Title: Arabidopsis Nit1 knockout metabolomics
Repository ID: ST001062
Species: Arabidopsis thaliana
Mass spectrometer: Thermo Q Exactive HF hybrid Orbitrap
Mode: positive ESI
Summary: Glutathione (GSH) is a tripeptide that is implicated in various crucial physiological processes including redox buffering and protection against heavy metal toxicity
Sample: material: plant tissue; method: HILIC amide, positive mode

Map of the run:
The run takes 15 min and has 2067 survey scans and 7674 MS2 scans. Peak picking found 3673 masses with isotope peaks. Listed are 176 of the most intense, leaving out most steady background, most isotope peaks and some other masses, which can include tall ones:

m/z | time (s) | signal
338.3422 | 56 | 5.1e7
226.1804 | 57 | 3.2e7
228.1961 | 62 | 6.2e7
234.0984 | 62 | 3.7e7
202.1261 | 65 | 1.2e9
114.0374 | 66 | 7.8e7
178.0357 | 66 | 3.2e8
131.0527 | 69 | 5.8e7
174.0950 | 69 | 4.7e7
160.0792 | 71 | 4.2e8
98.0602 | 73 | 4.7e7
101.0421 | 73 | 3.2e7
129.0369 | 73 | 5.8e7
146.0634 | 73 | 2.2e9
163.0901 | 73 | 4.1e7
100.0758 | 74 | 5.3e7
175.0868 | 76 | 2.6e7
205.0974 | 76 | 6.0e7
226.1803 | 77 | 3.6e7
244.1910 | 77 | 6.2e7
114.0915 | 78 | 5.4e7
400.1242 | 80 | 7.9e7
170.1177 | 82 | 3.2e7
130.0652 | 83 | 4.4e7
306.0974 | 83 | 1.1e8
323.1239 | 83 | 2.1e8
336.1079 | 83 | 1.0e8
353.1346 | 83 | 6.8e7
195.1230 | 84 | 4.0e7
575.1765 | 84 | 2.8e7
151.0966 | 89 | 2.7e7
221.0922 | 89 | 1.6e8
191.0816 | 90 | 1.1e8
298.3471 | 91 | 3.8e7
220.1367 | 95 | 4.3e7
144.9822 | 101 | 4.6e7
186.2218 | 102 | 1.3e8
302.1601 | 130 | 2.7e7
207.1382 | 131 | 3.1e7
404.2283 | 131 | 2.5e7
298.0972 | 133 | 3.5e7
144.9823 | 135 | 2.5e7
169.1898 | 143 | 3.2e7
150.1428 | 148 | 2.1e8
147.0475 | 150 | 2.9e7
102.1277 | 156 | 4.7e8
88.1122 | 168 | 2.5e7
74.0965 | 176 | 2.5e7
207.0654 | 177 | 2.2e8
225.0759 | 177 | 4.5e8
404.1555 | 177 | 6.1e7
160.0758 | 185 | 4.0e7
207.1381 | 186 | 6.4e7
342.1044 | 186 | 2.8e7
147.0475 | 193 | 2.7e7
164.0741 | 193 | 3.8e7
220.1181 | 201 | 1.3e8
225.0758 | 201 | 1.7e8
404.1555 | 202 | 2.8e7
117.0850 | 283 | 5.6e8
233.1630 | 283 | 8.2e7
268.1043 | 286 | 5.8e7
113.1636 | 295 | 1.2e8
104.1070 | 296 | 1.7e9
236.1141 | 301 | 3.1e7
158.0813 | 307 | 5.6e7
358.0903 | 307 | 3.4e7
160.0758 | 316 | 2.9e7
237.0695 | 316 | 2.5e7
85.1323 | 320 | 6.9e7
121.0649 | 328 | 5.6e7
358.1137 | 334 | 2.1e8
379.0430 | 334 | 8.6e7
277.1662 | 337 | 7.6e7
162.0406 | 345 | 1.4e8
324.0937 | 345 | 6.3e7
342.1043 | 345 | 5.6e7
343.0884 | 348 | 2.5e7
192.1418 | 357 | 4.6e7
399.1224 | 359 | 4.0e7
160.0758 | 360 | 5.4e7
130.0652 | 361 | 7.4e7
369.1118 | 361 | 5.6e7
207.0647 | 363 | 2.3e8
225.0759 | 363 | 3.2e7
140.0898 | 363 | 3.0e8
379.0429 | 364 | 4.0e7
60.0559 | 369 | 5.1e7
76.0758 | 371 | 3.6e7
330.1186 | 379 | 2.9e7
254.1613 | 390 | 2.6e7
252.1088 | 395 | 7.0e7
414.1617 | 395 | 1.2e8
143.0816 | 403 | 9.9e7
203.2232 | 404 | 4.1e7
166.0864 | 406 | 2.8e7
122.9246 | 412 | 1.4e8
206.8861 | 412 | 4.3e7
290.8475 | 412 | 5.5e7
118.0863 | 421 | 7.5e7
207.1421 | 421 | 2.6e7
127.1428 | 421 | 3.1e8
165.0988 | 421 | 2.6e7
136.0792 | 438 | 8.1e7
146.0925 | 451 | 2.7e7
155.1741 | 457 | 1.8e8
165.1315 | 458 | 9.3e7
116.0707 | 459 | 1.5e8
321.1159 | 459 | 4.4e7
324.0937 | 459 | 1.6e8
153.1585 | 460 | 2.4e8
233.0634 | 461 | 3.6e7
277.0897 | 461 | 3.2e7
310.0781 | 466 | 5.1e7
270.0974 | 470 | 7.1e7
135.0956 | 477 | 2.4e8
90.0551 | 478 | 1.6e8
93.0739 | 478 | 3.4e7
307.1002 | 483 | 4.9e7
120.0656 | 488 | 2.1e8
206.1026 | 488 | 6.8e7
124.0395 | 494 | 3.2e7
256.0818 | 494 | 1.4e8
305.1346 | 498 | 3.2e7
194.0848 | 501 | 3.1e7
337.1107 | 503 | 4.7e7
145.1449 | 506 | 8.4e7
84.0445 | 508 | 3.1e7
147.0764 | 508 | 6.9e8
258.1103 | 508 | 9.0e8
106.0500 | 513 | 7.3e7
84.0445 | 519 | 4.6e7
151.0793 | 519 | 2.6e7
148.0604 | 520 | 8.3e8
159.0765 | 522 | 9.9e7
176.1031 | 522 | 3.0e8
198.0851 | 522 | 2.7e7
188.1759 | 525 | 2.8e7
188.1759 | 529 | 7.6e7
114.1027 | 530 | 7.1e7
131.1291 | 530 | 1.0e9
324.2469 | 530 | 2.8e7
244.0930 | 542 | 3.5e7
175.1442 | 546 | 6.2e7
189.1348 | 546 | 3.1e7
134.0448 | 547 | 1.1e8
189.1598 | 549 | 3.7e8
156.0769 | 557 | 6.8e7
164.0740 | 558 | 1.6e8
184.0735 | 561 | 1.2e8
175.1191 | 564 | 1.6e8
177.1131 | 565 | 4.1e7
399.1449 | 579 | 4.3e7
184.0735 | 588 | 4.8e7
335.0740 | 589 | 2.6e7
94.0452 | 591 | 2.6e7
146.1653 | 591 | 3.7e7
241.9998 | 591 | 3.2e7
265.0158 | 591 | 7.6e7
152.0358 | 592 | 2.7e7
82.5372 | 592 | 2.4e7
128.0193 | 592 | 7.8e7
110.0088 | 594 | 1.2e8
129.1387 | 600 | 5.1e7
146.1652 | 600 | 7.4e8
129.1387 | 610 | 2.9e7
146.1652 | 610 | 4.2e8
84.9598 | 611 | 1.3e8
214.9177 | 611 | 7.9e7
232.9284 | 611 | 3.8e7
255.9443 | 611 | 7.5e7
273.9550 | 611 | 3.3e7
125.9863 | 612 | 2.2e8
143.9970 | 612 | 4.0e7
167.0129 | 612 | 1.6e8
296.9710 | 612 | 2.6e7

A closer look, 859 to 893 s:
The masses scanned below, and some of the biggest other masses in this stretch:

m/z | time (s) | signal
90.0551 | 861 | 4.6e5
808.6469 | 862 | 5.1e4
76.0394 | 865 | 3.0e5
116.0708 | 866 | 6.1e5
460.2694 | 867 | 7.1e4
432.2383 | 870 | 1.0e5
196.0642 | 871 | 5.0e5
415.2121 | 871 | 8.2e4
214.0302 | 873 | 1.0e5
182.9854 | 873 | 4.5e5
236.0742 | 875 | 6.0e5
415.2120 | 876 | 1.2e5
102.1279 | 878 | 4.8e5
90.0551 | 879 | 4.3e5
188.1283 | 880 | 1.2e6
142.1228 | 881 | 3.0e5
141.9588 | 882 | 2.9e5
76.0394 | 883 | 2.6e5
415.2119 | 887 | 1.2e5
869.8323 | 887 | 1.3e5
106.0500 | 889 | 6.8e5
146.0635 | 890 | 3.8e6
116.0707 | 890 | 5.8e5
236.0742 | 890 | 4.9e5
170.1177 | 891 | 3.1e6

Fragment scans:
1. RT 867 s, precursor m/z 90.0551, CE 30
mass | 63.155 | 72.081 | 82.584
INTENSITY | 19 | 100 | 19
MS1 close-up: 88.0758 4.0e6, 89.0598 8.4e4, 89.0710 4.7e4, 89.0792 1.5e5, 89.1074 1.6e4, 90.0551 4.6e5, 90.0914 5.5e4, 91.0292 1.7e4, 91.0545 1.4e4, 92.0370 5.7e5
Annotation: Composition C3H8NO2+; not identified further. A better scan would help confirm this. Much of the strong signal is not assigned to this ion.

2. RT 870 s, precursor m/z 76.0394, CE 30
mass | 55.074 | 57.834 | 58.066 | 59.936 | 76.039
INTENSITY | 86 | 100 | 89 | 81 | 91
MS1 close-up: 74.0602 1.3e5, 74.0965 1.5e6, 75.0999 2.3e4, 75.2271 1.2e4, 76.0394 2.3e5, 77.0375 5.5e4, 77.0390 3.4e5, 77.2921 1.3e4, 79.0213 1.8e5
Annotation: Ion formula probably C2H6NO2+. Much of the strong signal is not assigned to this ion.

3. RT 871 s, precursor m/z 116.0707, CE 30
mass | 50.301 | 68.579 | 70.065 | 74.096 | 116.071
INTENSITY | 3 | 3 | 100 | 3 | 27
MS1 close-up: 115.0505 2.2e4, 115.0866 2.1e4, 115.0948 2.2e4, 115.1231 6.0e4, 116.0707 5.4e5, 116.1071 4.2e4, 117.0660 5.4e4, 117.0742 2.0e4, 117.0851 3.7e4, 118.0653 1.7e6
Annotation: [M+H]+ of C5H9NO2; probably Proline, O=C(O)C1CCCN1 or a near isomer. (p = 0.78). Class: Carboxylic acids and derivatives.
Annotated peaks:
- 70.065 C4H8N+ loss of CH2O2
- 116.071 precursor
Structure candidates for C5H9NO2 [M+H]+, most likely first:
- Proline, O=C(O)C1CCCN1: 0.39
- 2-(prop-1-enylamino)acetic acid, CC=CNCC(=O)O: 0.03
- not listed: 0.58

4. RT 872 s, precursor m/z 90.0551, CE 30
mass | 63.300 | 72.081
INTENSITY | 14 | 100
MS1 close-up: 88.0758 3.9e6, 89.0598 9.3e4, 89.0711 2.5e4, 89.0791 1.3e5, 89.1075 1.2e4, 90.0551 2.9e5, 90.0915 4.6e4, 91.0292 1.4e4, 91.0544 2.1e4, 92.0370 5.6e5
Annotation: Composition C3H8NO2+; not identified further. A better scan would help confirm this. Much of the strong signal is not assigned to this ion.

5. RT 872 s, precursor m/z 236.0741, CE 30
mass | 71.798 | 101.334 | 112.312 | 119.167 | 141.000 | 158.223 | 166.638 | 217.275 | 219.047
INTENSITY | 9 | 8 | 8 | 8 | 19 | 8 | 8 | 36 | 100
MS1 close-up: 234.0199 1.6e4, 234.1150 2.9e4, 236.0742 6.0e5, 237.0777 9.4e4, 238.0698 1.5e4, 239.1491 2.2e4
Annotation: [M+NH4]+ of C12H10O2S; probably Diphenylsulfone, O=S(=O)(c1ccccc1)c1ccccc1 or a near isomer. (p = 0.80).
Annotated peaks:
- 141.000 C6H5O2S+ loss of C6H9N
- 219.047 C12H11O2S+ loss of NH3
Structure candidates for C12H10O2S [M+NH4]+, most likely first:
- Diphenylsulfone, O=S(=O)(c1ccccc1)c1ccccc1: 0.49
- not listed: 0.51

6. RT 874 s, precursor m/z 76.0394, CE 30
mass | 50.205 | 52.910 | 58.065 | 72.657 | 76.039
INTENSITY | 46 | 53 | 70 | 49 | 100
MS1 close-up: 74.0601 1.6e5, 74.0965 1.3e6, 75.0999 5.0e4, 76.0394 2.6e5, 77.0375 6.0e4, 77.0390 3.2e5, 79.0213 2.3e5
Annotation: Ion formula probably C2H6NO2+. A better scan would help confirm this. Much of the strong signal is not assigned to this ion.

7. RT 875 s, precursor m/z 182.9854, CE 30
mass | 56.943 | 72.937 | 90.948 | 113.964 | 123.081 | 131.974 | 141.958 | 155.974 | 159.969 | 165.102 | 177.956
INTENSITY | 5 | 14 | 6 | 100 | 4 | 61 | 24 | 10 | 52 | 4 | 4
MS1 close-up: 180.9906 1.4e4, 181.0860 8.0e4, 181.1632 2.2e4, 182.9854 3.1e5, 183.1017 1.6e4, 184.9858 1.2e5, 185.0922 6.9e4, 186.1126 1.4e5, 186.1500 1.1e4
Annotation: Reads as inorganic or metal-containing ion. (p = 0.80)

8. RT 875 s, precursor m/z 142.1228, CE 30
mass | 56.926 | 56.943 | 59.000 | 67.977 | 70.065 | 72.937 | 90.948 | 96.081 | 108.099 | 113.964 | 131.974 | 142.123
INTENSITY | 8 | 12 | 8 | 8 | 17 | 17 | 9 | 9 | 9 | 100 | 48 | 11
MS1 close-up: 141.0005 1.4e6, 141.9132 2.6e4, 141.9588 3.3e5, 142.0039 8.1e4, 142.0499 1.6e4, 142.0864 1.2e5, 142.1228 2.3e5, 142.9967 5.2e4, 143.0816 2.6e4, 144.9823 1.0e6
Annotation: Ion formula probably C8H16NO+. Possibly formed in the source. Much of the strong signal is not assigned to this ion. The spectrum may be mixed.

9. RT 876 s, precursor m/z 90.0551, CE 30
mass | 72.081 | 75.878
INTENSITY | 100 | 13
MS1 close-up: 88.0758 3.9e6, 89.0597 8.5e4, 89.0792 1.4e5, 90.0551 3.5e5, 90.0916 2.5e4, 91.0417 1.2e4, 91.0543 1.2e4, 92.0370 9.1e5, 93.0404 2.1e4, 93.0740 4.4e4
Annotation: Composition C3H8NO2+; not identified further. A better scan would help confirm this. Much of the strong signal is not assigned to this ion.

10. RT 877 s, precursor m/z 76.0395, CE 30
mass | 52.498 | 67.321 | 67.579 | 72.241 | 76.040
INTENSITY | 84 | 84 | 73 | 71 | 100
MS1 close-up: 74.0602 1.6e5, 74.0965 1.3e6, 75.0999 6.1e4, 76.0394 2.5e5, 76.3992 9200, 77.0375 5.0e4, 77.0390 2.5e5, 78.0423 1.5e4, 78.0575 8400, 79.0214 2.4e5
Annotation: Ion formula probably C2H6NO2+. A better scan would help confirm this. Much of the strong signal is not assigned to this ion.

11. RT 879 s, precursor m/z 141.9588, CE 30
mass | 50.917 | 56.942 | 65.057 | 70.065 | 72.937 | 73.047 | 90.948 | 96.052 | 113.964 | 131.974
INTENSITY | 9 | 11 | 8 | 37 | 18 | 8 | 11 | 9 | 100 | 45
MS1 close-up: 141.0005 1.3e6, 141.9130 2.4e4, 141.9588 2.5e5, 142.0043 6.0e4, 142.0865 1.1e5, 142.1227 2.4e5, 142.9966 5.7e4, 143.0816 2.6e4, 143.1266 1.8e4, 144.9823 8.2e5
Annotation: Reads as inorganic or metal-containing ion. (p = 0.80) The spectrum may be mixed.

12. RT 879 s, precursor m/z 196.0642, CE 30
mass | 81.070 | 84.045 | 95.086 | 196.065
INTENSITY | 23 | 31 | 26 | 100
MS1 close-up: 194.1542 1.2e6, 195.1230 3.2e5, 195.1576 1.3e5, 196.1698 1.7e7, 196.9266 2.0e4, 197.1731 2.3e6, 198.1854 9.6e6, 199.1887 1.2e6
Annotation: [M+H]+ of C6H13NO4S, probably MES, O=S(=O)(O)CCN1CCOCC1. A better scan would help confirm this. (p = 0.88) The spectrum may be mixed.
Annotated peaks:
- 81.070 C6H9+
- 84.045 C4H6NO+
- 196.065 precursor
Structure candidates for C6H13NO4S [M+H]+, most likely first:
- MES, O=S(=O)(O)CCN1CCOCC1: 0.88
- not listed: 0.12

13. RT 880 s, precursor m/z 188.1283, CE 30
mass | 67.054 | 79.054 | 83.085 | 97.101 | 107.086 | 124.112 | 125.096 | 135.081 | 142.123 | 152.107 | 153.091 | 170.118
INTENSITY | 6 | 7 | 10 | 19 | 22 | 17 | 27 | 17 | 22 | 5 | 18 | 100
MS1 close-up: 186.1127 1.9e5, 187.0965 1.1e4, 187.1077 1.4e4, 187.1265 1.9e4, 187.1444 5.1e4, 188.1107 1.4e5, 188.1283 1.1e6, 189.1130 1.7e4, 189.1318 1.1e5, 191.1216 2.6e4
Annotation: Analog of Azelaic acid (O=C(O)CCCCCCCC(=O)O); mass difference -0.9840, +HN -O. Formula C9H17NO3, [M+H]+. The scaffold is a hypothesis.
Annotated peaks:
- 67.054 C5H7+
- 79.054 C6H7+
- 83.085 C6H11+
- 97.101 C7H13+ loss of C2H5NO3
- 107.086 C8H11+
- 124.112 C8H14N+ loss of CH2O2 + H2O
- 125.096 C8H13O+ loss of CH5NO2
- 135.081 C9H11O+ loss of 2 H2O + NH3
- 142.123 C8H16NO+ loss of CH2O2
- 152.107 C9H14NO+ loss of 2 H2O
- 153.091 C9H13O2+ loss of H2O + NH3
- 170.118 C9H16NO2+ loss of H2O

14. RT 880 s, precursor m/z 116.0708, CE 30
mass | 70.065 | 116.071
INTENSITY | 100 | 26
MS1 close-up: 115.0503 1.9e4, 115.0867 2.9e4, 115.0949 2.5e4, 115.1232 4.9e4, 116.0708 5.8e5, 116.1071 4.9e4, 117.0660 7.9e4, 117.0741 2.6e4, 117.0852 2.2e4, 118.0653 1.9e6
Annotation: Ion C5H10NO2+, likely [M+H]+ of C5H9NO2; structure open. (p = 0.78). Class: Carboxylic acids and derivatives.
Annotated peaks:
- 70.065 C4H8N+ loss of CH2O2
- 116.071 precursor
Structure candidates for C5H9NO2 [M+H]+, most likely first:
- Proline, O=C(O)C1CCCN1: 0.36
- not listed: 0.64

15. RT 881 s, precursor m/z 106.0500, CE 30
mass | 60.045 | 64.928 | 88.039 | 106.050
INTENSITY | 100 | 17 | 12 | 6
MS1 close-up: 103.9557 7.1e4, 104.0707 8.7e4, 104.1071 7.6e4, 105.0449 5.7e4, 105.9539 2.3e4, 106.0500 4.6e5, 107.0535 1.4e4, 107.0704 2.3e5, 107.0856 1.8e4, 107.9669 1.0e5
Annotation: Tentatively SERINE, NC(CO)C(=O)O (C3H7NO3, [M+H]+). (p = 0.62). Class: Carboxylic acids and derivatives.
Annotated peaks:
- 60.045 C2H6NO+ loss of CH2O2
- 88.039 C3H6NO2+ loss of H2O
- 106.050 precursor
Structure candidates for C3H7NO3 [M+H]+, most likely first:
- SERINE, NC(CO)C(=O)O: 0.62
- not listed: 0.38

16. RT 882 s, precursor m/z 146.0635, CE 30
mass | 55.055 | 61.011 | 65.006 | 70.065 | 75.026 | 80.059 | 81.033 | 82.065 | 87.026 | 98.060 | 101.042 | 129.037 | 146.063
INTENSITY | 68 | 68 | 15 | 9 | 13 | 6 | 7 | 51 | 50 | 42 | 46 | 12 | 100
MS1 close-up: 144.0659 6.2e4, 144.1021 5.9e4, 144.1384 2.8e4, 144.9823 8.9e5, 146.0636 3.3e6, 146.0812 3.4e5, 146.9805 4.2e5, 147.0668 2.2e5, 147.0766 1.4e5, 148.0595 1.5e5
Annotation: Composition C6H12NOS+; not identified further. (p = 1.00). Class: Sulfoxides.
Annotated peaks:
- 55.055 C4H7+ loss of C2H5NOS
- 61.011 C2H5S+ loss of C4H7NO
- 65.006 CH5OS+ loss of C5H7N
- 70.065 C4H8N+ loss of C2H4OS
- 75.026 C3H7S+ loss of C3H5NO
- 81.033 C5H5O+
- 82.065 C5H8N+ loss of CH4OS
- 87.026 C4H7S+ loss of C2H5NO
- 98.060 C5H8NO+ loss of CH4S
- 101.042 C5H9S+ loss of CH3NO
- 129.037 C6H9OS+ loss of NH3
- 146.063 precursor

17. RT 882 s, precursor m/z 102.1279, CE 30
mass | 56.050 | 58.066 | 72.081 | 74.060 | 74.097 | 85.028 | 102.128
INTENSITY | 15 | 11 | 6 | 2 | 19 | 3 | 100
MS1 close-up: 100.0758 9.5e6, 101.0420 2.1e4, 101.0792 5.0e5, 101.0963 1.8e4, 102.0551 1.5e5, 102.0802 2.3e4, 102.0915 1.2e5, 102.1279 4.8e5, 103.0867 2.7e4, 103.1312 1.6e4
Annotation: Ion C6H16N+, likely [M+H]+ of C6H15N; structure open. (p = 0.90). Class: Organonitrogen compounds.
Annotated peaks:
- 58.066 C3H8N+ loss of C3H8
- 72.081 C4H10N+ loss of C2H6
- 74.097 C4H12N+ loss of C2H4
- 102.128 precursor
Structure candidates for C6H15N [M+H]+, most likely first:
- Triethylamine, CCN(CC)CC: 0.44
- not listed: 0.56

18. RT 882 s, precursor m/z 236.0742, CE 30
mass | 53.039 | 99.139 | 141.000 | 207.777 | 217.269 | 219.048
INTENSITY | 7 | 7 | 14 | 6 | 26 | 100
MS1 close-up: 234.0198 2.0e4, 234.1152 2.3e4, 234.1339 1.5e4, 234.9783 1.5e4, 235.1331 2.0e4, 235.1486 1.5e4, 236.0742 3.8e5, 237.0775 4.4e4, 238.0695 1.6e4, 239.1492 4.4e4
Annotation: [M+NH4]+ of C12H10O2S: Diphenylsulfone, O=S(=O)(c1ccccc1)c1ccccc1. (p = 0.92). Class: Benzene and substituted derivatives.
Annotated peaks:
- 53.039 C4H5+
- 141.000 C6H5O2S+ (piece *S(=O)(=O)c1ccccc1)
- 219.048 C12H11O2S+ loss of NH3
Structure candidates for C12H10O2S [M+NH4]+, most likely first:
- Diphenylsulfone, O=S(=O)(c1ccccc1)c1ccccc1: 0.92
- not listed: 0.08

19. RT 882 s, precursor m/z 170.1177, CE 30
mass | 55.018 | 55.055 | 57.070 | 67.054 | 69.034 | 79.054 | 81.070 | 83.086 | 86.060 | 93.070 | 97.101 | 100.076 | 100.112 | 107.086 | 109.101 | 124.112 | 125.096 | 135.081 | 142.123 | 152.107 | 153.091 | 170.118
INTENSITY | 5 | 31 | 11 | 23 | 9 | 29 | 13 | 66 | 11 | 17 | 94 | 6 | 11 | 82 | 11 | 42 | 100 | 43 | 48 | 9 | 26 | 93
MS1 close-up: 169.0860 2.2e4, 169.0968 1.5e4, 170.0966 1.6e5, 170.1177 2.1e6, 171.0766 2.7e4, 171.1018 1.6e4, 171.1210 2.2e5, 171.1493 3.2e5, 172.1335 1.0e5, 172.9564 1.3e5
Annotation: Composition C9H16NO2+; not identified further. (p = 1.00).
Annotated peaks:
- 55.018 C3H3O+
- 55.055 C4H7+
- 57.070 C4H9+
- 67.054 C5H7+
- 69.034 C4H5O+
- 79.054 C6H7+ loss of C3H9NO2
- 81.070 C6H9+ loss of C3H7NO2
- 83.086 C6H11+ loss of C3H5NO2
- 86.060 C4H8NO+ loss of C5H8O
- 93.070 C7H9+ loss of C2H7NO2
- 97.101 C7H13+ loss of C2H3NO2
- 100.076 C5H10NO+ loss of C4H6O
- 100.112 C6H14N+ loss of C3H2O2
- 107.086 C8H11+ loss of CH5NO2
- 109.101 C8H13+ loss of CH3NO2
- 124.112 C8H14N+ loss of CH2O2
- 125.096 C8H13O+ loss of CH3NO
- 135.081 C9H11O+ loss of H2O + NH3
- 142.123 C8H16NO+ loss of CO
- 152.107 C9H14NO+ loss of H2O
- 153.091 C9H13O2+ loss of NH3
- 170.118 precursor

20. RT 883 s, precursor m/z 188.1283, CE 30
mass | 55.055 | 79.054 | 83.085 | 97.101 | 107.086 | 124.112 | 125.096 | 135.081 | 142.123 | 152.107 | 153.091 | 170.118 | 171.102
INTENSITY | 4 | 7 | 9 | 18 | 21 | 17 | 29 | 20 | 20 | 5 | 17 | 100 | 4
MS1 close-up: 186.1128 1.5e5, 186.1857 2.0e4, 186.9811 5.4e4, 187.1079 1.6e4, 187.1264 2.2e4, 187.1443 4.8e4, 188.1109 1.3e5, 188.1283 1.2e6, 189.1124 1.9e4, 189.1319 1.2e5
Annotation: Ion C9H18NO3+, likely [M+H]+ of C9H17NO3; structure open. (p = 0.98). Class: Fatty Acyls.
Annotated peaks:
- 79.054 C6H7+
- 83.085 C6H11+
- 97.101 C7H13+ loss of C2H5NO3
- 107.086 C8H11+
- 124.112 C8H14N+ loss of CH2O2 + H2O
- 125.096 C8H13O+ loss of CH5NO2
- 135.081 C9H11O+ loss of 2 H2O + NH3
- 142.123 C8H16NO+ loss of CH2O2
- 152.107 C9H14NO+ loss of 2 H2O
- 153.091 C9H13O2+ loss of H2O + NH3
- 170.118 C9H16NO2+ loss of H2O
Structure candidates for C9H17NO3 [M+H]+, most likely first:
- 9-amino-9-oxononanoic acid, NC(=O)CCCCCCCC(=O)O: 0.33
- 8-amino-7-oxononanoic acid, CC(N)C(=O)CCCCCC(=O)O: 0.07
- 8-amino-2-methyl-8-oxooctanoic acid, CC(CCCCCC(N)=O)C(=O)O: 0.05
- not listed: 0.55

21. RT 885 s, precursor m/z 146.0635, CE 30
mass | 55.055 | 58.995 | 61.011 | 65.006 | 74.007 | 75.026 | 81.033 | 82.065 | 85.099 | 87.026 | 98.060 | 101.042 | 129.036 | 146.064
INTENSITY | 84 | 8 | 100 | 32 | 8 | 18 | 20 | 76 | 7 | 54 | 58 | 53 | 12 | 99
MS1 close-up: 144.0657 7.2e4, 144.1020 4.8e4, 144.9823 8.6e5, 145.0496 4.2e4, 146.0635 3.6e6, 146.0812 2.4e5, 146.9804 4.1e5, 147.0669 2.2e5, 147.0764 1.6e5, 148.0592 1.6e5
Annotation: Composition C6H12NOS+; not identified further. (p = 1.00). Class: Sulfoxides.
Annotated peaks:
- 55.055 C4H7+ loss of C2H5NOS
- 58.995 C2H3S+ loss of C4H9NO
- 61.011 C2H5S+ loss of C4H7NO
- 65.006 CH5OS+ loss of C5H7N
- 74.007 C2H4NS+ loss of C4H8O
- 75.026 C3H7S+ loss of C3H5NO
- 81.033 C5H5O+
- 82.065 C5H8N+ loss of CH4OS
- 87.026 C4H7S+ loss of C2H5NO
- 98.060 C5H8NO+ loss of CH4S
- 101.042 C5H9S+ loss of CH3NO
- 129.036 C6H9OS+ loss of NH3
- 146.064 precursor

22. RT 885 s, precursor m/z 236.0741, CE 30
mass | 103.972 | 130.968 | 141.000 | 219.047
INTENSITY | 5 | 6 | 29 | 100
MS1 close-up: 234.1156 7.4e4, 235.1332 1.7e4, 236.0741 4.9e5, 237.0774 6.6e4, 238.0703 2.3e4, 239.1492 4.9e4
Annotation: Composition C12H14NO2S+; not identified further. (p = 1.00).
Annotated peaks:
- 141.000 C6H5O2S+ loss of C6H9N
- 219.047 C12H11O2S+ loss of NH3

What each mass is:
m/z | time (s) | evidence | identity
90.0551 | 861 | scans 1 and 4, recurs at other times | probably C3H8NO2+ (the spectrum may be mixed) (perhaps background, or a peak's tail)
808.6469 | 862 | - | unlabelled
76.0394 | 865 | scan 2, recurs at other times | tentatively C2H6NO2+ (the spectrum may be mixed) (perhaps background, or a peak's tail)
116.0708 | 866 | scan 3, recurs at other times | likely Proline or an isomer, C5H9NO2 [M+H]+ (perhaps background, or a peak's tail)
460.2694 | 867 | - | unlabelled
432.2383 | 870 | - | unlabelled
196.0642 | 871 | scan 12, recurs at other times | likely MES, C6H13NO4S [M+H]+ (the spectrum may be mixed), usually a lab contaminant (perhaps background, or a peak's tail)
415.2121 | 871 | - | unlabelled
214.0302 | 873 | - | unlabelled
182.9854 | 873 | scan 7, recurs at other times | probably an inorganic or metal-containing ion (perhaps background, or a peak's tail)
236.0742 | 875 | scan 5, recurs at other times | likely Diphenylsulfone or an isomer, C12H10O2S [M+NH4]+, usually a lab contaminant (perhaps background, or a peak's tail)
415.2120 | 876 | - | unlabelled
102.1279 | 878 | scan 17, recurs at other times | probably C6H15N [M+H]+ (perhaps background, or a peak's tail)
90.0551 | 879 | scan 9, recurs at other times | probably C3H8NO2+ (the spectrum may be mixed) (perhaps background, or a peak's tail)
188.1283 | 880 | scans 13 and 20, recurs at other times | probably C9H17NO3 [M+H]+ (perhaps background, or a peak's tail)
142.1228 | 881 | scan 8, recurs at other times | tentatively C8H16NO+ (the spectrum may be mixed) (perhaps background, or a peak's tail)
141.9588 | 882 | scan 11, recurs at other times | probably an inorganic or metal-containing ion (perhaps background, or a peak's tail)
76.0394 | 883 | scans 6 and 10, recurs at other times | tentatively C2H6NO2+ (the spectrum may be mixed) (perhaps background, or a peak's tail)
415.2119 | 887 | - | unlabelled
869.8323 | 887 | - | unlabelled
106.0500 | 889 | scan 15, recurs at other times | tentatively SERINE, C3H7NO3 [M+H]+ (perhaps background, or a peak's tail)
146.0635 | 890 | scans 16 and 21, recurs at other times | C6H12NOS+ (perhaps background, or a peak's tail)
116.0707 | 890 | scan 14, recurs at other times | probably C5H9NO2 [M+H]+ (perhaps background, or a peak's tail)
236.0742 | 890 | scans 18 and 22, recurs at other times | Diphenylsulfone, C12H10O2S [M+NH4]+, usually a lab contaminant (perhaps background, or a peak's tail)
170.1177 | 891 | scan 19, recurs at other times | C9H16NO2+ (perhaps background, or a peak's tail)